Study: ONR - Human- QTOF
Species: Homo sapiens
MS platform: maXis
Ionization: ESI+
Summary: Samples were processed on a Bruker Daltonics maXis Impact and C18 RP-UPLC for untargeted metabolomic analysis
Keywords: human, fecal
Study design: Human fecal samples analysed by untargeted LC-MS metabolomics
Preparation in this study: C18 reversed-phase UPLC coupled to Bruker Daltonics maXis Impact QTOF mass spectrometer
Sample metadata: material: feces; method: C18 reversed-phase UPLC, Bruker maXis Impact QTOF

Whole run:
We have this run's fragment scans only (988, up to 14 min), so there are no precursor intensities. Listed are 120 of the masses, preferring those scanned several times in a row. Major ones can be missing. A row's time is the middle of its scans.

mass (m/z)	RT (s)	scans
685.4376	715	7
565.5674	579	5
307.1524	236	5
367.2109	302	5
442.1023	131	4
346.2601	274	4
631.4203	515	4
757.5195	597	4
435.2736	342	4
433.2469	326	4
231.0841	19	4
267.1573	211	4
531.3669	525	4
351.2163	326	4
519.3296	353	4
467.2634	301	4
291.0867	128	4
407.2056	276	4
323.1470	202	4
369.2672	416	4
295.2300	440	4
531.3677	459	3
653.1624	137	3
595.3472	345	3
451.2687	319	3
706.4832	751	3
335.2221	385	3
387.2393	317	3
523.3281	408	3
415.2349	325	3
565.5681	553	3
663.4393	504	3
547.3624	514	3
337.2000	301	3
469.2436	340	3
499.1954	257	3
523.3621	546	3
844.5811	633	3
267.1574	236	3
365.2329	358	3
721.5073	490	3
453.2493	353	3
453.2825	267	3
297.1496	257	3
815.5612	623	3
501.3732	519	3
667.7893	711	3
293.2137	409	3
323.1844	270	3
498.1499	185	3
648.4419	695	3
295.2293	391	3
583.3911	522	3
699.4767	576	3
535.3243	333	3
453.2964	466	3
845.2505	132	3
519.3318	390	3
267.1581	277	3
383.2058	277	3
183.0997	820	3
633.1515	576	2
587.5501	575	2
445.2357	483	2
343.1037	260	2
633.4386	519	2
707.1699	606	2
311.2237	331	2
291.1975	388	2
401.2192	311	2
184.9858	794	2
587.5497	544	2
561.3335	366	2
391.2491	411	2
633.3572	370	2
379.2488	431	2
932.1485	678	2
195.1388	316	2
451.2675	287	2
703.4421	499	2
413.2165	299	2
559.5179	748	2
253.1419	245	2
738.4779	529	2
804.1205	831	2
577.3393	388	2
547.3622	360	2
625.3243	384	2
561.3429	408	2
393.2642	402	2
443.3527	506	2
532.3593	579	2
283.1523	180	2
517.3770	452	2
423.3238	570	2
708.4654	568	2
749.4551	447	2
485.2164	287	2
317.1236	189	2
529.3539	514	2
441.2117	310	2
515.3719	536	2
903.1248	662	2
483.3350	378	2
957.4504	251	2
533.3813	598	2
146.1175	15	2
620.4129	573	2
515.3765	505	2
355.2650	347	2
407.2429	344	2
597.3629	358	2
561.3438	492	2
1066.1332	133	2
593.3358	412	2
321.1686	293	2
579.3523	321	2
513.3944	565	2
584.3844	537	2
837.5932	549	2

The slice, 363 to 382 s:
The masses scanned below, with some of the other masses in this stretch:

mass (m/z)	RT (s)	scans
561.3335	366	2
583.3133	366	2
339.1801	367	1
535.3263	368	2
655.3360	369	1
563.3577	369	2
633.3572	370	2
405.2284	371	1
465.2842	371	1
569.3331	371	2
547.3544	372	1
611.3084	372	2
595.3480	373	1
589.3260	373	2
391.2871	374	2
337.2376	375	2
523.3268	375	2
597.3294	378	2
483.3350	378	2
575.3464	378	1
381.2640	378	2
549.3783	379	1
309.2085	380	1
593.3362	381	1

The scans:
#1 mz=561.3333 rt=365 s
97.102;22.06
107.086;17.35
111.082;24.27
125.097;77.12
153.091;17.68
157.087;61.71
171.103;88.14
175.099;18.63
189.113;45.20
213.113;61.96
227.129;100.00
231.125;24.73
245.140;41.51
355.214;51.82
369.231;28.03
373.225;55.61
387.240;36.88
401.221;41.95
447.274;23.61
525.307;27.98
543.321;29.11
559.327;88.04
Tentative composition C28H49O11+.
Peaks:
m/z 97.102 C7H13+
m/z 107.086 C8H11+
m/z 111.082 C7H11O+
m/z 125.097 C8H13O+
m/z 153.091 C9H13O2+
m/z 157.087 C8H13O3+
m/z 171.103 C9H15O3+
m/z 175.099 C8H15O4+
m/z 189.113 C9H17O4+
m/z 213.113 C11H17O4+
m/z 227.129 C12H19O4+
m/z 231.125 C11H19O5+
m/z 245.140 C12H21O5+
m/z 355.214 C19H31O6+
m/z 369.231 C20H33O6+ (loss of C8H16O5)
m/z 373.225 C19H33O7+ (loss of C9H16O4)
m/z 387.240 C20H35O7+ (loss of C8H14O4)
m/z 401.221 C20H33O8+ (loss of C8H16O3)
m/z 447.274 C26H39O6+
m/z 525.307 C28H45O9+ (loss of 2 H2O)
m/z 543.321 C28H47O10+ (loss of H2O)

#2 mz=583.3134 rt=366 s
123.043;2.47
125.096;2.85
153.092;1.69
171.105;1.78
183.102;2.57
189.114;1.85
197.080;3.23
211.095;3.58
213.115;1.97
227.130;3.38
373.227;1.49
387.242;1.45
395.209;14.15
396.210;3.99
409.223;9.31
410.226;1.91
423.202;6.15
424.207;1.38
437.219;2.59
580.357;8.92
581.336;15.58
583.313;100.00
Ion C28H48NaO11+, likely [M+Na]+ of C28H48O11; structure open. This scan alone may not settle the call.
Peaks:
m/z 123.043 C5H8NaO2+
m/z 153.092 C9H13O2+
m/z 171.105 C9H15O3+
m/z 189.114 C9H17O4+
m/z 211.095 C9H16NaO4+
m/z 213.115 C11H17O4+
m/z 227.130 C12H19O4+
m/z 373.227 C19H33O7+
m/z 423.202 C20H32NaO8+ (loss of C8H16O3)
m/z 437.219 C21H34NaO8+ (loss of C7H14O3)
m/z 583.313 precursor

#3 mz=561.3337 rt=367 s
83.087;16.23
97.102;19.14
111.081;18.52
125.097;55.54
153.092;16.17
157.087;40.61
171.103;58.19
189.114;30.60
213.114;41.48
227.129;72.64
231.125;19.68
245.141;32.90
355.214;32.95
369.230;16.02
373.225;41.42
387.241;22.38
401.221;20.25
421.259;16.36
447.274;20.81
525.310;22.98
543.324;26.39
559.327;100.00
Appears at about the same time as scan 2, and together they fit one molecule, C28H48O11, as [M+Na]+ there and [M+H]+ here. Without that clue: Candidate ion formulas, none certain: C34H45N2O5+ 0.21. Losses from the precursor: H2O to 543.324, 2 H2O to 525.310. Small ions: 97.102 C7H13+, 83.087 C6H11+.

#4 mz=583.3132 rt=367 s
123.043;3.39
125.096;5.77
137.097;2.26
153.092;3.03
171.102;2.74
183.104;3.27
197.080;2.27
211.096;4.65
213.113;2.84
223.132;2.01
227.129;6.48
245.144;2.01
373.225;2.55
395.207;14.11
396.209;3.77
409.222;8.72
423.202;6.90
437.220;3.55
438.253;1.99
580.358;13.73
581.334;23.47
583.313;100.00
Ion C28H48NaO11+, likely [M+Na]+ of C28H48O11; structure open. This scan alone may not settle the call.
Peaks:
m/z 123.043 C5H8NaO2+
m/z 137.097 C9H13O+
m/z 153.092 C9H13O2+
m/z 183.104 C10H15O3+
m/z 423.202 C20H32NaO8+ (loss of C8H16O3)
m/z 437.220 C21H34NaO8+ (loss of C7H14O3)
m/z 583.313 precursor

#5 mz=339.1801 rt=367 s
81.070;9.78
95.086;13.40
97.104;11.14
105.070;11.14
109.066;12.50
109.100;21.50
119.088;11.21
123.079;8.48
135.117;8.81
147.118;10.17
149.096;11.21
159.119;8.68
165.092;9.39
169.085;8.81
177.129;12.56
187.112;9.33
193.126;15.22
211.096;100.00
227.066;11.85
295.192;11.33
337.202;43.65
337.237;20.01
Losses from the precursor: CO2 to 295.192, C6H10O5 to 177.129. Small ions: 97.104 C7H13+.

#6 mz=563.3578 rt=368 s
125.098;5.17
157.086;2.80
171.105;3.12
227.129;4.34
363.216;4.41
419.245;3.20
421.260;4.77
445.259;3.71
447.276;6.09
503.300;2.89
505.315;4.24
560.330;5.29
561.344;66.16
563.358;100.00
Candidate ion formulas, none certain: C32H51O8+ 0.68; C27H51N2O10+ 0.24. Under C32H51O8+: fragment formulas: 505.315 C29H45O7+, 503.300 C29H43O7+, 447.276 C26H39O6+, 445.259 C26H37O6+, 421.260 C24H37O6+, 419.245 C24H35O6+, 363.216 C21H31O5+, 227.129 C12H19O4+, 171.105 C9H15O3+, 157.086 C8H13O3+, 125.098 C8H13O+.

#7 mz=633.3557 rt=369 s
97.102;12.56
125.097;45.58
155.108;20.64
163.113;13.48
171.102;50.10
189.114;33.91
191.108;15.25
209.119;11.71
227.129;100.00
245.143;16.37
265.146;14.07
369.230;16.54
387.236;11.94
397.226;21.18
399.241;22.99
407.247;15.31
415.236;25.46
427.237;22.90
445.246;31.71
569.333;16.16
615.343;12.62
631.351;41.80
Candidate ion formulas, none certain: C37H49N2O7+ 0.44. Losses from the precursor: H2O to 615.343. Small ions: 97.102 C7H13+.

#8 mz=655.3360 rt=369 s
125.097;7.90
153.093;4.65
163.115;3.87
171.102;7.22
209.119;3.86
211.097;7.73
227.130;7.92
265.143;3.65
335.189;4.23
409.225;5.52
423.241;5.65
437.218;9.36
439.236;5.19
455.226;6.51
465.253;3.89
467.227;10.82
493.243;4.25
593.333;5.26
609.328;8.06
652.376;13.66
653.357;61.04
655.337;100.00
Tentative composition C31H52NaO13+.

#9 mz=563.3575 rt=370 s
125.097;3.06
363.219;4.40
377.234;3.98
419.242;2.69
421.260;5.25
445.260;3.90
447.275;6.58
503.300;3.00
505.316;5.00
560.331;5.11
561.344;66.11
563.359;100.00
Candidate ion formulas, none certain: C30H52NaO8+ 0.33; C27H51N2O10+ 0.17.

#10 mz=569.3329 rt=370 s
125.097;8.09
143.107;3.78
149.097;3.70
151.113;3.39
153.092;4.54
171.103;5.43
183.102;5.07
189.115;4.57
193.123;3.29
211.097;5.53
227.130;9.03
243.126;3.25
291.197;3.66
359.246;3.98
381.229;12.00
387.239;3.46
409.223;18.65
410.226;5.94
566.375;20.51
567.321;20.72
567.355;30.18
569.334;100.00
Ion C28H50NaO10+, likely [M+Na]+ of C28H50O10; structure open.
Peaks:
m/z 125.097 C8H13O+
m/z 143.107 C8H15O2+
m/z 151.113 C10H15O+
m/z 153.092 C9H13O2+
m/z 171.103 C9H15O3+
m/z 189.115 C9H17O4+
m/z 227.130 C12H19O4+
m/z 243.126 C12H19O5+
m/z 409.223 C20H34NaO7+ (loss of C8H16O3)
m/z 569.334 precursor

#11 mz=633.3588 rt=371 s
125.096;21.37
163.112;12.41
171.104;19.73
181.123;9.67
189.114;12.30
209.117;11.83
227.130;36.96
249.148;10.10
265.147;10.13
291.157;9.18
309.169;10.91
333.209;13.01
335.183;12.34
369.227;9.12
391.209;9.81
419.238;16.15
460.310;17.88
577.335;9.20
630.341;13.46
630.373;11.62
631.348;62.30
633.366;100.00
Candidate ion formulas, none certain: C42H49O5+ 0.16.

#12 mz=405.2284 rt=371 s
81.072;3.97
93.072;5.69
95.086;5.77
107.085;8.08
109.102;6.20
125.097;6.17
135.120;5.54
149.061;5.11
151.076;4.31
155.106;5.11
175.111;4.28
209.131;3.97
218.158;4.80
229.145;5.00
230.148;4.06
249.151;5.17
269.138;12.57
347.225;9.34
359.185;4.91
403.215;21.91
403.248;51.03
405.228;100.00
Tentative composition C21H34NaO6+. This ion alone may not settle the call.

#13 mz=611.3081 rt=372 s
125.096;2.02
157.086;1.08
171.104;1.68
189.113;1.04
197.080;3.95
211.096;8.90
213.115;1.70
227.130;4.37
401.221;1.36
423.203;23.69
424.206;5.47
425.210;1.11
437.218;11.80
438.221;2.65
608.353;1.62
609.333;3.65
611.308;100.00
Tentative composition C29H48NaO12+.
Peaks:
m/z 125.096 C8H13O+
m/z 171.104 C9H15O3+
m/z 189.113 C9H17O4+
m/z 213.115 C11H17O4+
m/z 227.130 C12H19O4+
m/z 611.308 precursor

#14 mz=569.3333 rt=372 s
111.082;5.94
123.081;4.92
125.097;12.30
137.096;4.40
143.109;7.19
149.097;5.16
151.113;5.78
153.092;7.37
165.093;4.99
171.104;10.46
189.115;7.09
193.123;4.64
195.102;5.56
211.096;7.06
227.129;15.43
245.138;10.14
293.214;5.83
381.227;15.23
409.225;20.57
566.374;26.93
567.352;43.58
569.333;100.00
Ion C28H50NaO10+, likely [M+Na]+ of C28H50O10; structure open.
Peaks:
m/z 111.082 C7H11O+
m/z 125.097 C8H13O+
m/z 143.109 C8H15O2+
m/z 149.097 C10H13O+
m/z 151.113 C10H15O+
m/z 153.092 C9H13O2+
m/z 165.093 C10H13O2+
m/z 171.104 C9H15O3+
m/z 189.115 C9H17O4+
m/z 409.225 C20H34NaO7+ (loss of C8H16O3)
m/z 569.333 precursor

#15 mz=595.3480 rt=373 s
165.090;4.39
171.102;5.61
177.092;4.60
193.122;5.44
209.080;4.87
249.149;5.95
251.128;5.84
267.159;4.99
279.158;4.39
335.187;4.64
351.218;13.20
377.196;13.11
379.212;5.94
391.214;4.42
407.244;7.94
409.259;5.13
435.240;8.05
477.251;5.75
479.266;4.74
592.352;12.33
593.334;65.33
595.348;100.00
Tentative composition C30H52NaO10+. This scan alone may not settle the call.

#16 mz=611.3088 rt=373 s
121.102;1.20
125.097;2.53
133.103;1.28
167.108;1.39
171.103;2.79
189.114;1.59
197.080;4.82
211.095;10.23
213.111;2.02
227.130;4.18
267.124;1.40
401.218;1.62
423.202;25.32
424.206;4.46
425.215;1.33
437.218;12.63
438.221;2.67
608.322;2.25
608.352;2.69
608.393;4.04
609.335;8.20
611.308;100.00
Tentative composition C29H48NaO12+.
Peaks:
m/z 121.102 C9H13+
m/z 125.097 C8H13O+
m/z 133.103 C10H13+
m/z 167.108 C10H15O2+
m/z 171.103 C9H15O3+
m/z 189.114 C9H17O4+
m/z 211.095 C9H16NaO4+
m/z 227.130 C12H19O4+
m/z 425.215 C20H34NaO8+ (loss of C9H14O4)
m/z 611.308 precursor

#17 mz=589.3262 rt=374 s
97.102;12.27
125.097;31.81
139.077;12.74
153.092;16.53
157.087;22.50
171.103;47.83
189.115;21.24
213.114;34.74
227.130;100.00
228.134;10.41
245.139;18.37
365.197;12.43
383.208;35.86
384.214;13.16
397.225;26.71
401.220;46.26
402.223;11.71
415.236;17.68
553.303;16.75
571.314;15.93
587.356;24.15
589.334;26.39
Tentative composition C29H49O12+.
Peaks:
m/z 97.102 C7H13+
m/z 125.097 C8H13O+
m/z 139.077 C8H11O2+
m/z 153.092 C9H13O2+
m/z 157.087 C8H13O3+
m/z 171.103 C9H15O3+
m/z 189.115 C9H17O4+
m/z 213.114 C11H17O4+
m/z 227.130 C12H19O4+
m/z 245.139 C12H21O5+
m/z 365.197 C20H29O6+
m/z 383.208 C20H31O7+
m/z 397.225 C21H33O7+ (loss of C8H16O5)
m/z 401.220 C20H33O8+ (loss of C9H16O4)
m/z 415.236 C21H35O8+ (loss of C8H14O4)
m/z 553.303 C29H45O10+ (loss of 2 H2O)
m/z 571.314 C29H47O11+ (loss of H2O)

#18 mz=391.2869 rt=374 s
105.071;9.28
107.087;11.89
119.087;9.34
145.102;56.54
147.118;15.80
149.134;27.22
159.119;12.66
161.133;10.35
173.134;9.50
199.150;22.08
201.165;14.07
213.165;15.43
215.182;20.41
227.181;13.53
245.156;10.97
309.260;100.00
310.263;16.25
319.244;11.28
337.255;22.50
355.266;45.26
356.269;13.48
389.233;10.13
[M+H]+ of 12-Ketolithocholic acid (C24H38O4); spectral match. CC(CCC(=O)O)C1CCC2C3CCC4CC(O)CCC4(C)C3CC(=O)C12C.
Peaks:
m/z 105.071 C8H9+
m/z 107.087 C8H11+
m/z 119.087 C9H11+
m/z 145.102 C11H13+
m/z 147.118 C11H15+
m/z 149.134 C11H17+
m/z 159.119 C12H15+
m/z 161.133 C12H17+
m/z 173.134 C13H17+
m/z 199.150 C15H19+ (loss of C9H20O4)
m/z 201.165 C15H21+ (loss of C9H18O4)
m/z 213.165 C16H21+ (loss of C8H18O4)
m/z 215.182 C16H23+ (loss of C8H16O4)
m/z 227.181 C17H23+ (loss of C7H16O4)
m/z 245.156 C16H21O2+ (loss of C8H18O2)
m/z 309.260 C23H33+
m/z 319.244 C24H31+
m/z 337.255 C24H33O+ (loss of 3 H2O)
m/z 355.266 C24H35O2+ (loss of 2 H2O)

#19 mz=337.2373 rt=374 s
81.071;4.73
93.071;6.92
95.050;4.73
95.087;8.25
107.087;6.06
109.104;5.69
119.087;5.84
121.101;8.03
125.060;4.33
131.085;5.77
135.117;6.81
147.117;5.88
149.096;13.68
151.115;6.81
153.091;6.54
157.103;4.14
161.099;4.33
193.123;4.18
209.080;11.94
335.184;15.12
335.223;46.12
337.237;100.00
Tentative composition C20H33O4+.

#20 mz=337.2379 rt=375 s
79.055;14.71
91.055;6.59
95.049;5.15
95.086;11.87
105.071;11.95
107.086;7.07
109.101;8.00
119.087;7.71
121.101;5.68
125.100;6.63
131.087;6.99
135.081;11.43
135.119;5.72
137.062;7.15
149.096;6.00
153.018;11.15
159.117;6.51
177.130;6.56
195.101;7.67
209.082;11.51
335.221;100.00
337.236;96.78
Tentative composition C20H33O4+.

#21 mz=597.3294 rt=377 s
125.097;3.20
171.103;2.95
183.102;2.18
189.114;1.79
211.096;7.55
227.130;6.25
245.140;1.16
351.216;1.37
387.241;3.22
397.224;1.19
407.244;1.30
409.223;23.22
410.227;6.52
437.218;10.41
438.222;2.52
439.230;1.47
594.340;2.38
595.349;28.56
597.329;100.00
Composition C29H50NaO11+; not identified further.
Peaks:
m/z 125.097 C8H13O+
m/z 171.103 C9H15O3+
m/z 189.114 C9H17O4+
m/z 227.130 C12H19O4+
m/z 437.218 C21H34NaO8+ (loss of C8H16O3)
m/z 439.230 C21H36NaO8+ (loss of C8H14O3)
m/z 597.329 precursor

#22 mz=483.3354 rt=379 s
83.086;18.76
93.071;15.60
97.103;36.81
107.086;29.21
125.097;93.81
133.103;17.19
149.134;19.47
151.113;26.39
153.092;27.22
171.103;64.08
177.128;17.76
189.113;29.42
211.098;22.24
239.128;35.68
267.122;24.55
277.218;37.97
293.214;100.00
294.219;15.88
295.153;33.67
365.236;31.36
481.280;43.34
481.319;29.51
Candidate ion formulas, none certain: C27H47O7+ 0.34. Small ions: 149.134 C11H17+, 97.103 C7H13+, 83.086 C6H11+.

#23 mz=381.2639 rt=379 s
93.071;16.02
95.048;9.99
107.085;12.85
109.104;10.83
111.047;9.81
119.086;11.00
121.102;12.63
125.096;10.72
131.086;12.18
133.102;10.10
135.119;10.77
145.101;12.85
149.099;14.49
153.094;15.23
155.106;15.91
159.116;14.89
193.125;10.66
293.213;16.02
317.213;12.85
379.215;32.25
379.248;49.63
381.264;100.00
Tentative composition C22H37O5+.
Chance of each structure for C22H36O5 [M+H]+:
aphidicolin-17-monoacetate, CC(=O)OCC1(O)CCC23CC1CC2CCC1C(C)(CO)C(O)CCC13C (14%)
not listed (86%)
Peaks:
m/z 93.071 C7H9+
m/z 95.048 C6H7O+
m/z 107.085 C8H11+
m/z 109.104 C8H13+
m/z 111.047 C6H7O2+
m/z 119.086 C9H11+
m/z 121.102 C9H13+
m/z 125.096 C8H13O+
m/z 131.086 C10H11+
m/z 133.102 C10H13+
m/z 135.119 C10H15+
m/z 145.101 C11H13+
m/z 149.099 C10H13O+
m/z 155.106 C9H15O2+
m/z 159.116 C12H15+
m/z 193.125 C12H17O2+ (loss of C10H20O3)
m/z 293.213 C18H29O3+ (loss of C4H8O2)
m/z 317.213 C20H29O3+
m/z 381.264 precursor

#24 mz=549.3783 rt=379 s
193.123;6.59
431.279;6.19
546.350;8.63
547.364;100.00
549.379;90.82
Tentative composition C30H54NaO7+.

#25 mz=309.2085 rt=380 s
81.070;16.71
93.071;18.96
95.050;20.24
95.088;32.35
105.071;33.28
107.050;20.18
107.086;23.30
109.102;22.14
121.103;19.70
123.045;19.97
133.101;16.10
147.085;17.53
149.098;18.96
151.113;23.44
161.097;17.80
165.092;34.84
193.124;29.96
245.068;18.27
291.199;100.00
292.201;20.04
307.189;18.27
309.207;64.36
Tentative composition C18H29O4+.
Peaks:
m/z 81.070 C6H9+
m/z 93.071 C7H9+
m/z 95.050 C6H7O+
m/z 95.088 C7H11+
m/z 105.071 C8H9+
m/z 107.050 C7H7O+
m/z 107.086 C8H11+
m/z 109.102 C8H13+
m/z 121.103 C9H13+ (loss of C9H16O4)
m/z 123.045 C7H7O2+ (loss of C11H22O2)
m/z 133.101 C10H13+ (loss of C8H16O4)
m/z 149.098 C10H13O+ (loss of C8H16O3)
m/z 151.113 C10H15O+ (loss of C8H14O3)
m/z 161.097 C11H13O+ (loss of C7H16O3)
m/z 165.092 C10H13O2+ (loss of C8H16O2)
m/z 193.124 C12H17O2+ (loss of C6H12O2)
m/z 291.199 C18H27O3+ (loss of H2O)
m/z 309.207 precursor

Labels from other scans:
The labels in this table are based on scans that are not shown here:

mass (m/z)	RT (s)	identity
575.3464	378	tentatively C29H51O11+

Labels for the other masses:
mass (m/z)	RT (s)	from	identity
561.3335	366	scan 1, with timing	probably [M+H]+ of the molecule that gives 583.3133 (C28H48O11)
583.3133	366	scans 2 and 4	probably C28H48O11 [M+Na]+
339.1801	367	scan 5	unlabelled
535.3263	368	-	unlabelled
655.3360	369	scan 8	tentatively C31H52NaO13+
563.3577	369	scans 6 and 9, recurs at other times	unlabelled (perhaps background, or a peak's tail)
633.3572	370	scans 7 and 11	unlabelled
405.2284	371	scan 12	tentatively C21H34NaO6+
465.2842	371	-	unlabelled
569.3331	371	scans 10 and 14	probably C28H50O10 [M+Na]+
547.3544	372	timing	probably [M+H]+ of the molecule that gives 569.3331 (C28H50O10)
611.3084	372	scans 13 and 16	tentatively C29H48NaO12+
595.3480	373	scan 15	tentatively C30H52NaO10+
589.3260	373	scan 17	tentatively C29H49O12+
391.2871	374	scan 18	putatively 12-Ketolithocholic acid, C24H38O4 [M+H]+
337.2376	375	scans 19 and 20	tentatively C20H33O4+
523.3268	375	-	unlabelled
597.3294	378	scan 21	C29H50NaO11+
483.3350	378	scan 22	unlabelled
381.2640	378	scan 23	tentatively C22H37O5+
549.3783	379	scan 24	tentatively C30H54NaO7+
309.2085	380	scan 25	tentatively C18H29O4+
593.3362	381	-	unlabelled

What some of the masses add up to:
- At 366 s, 2 masses probably come from one molecule, C28H48O11: 583.3133 [M+Na]+ and 561.3335 [M+H]+.
- At 371 s, 2 masses probably come from one molecule, C28H50O10: 569.3331 [M+Na]+ and 547.3544 [M+H]+.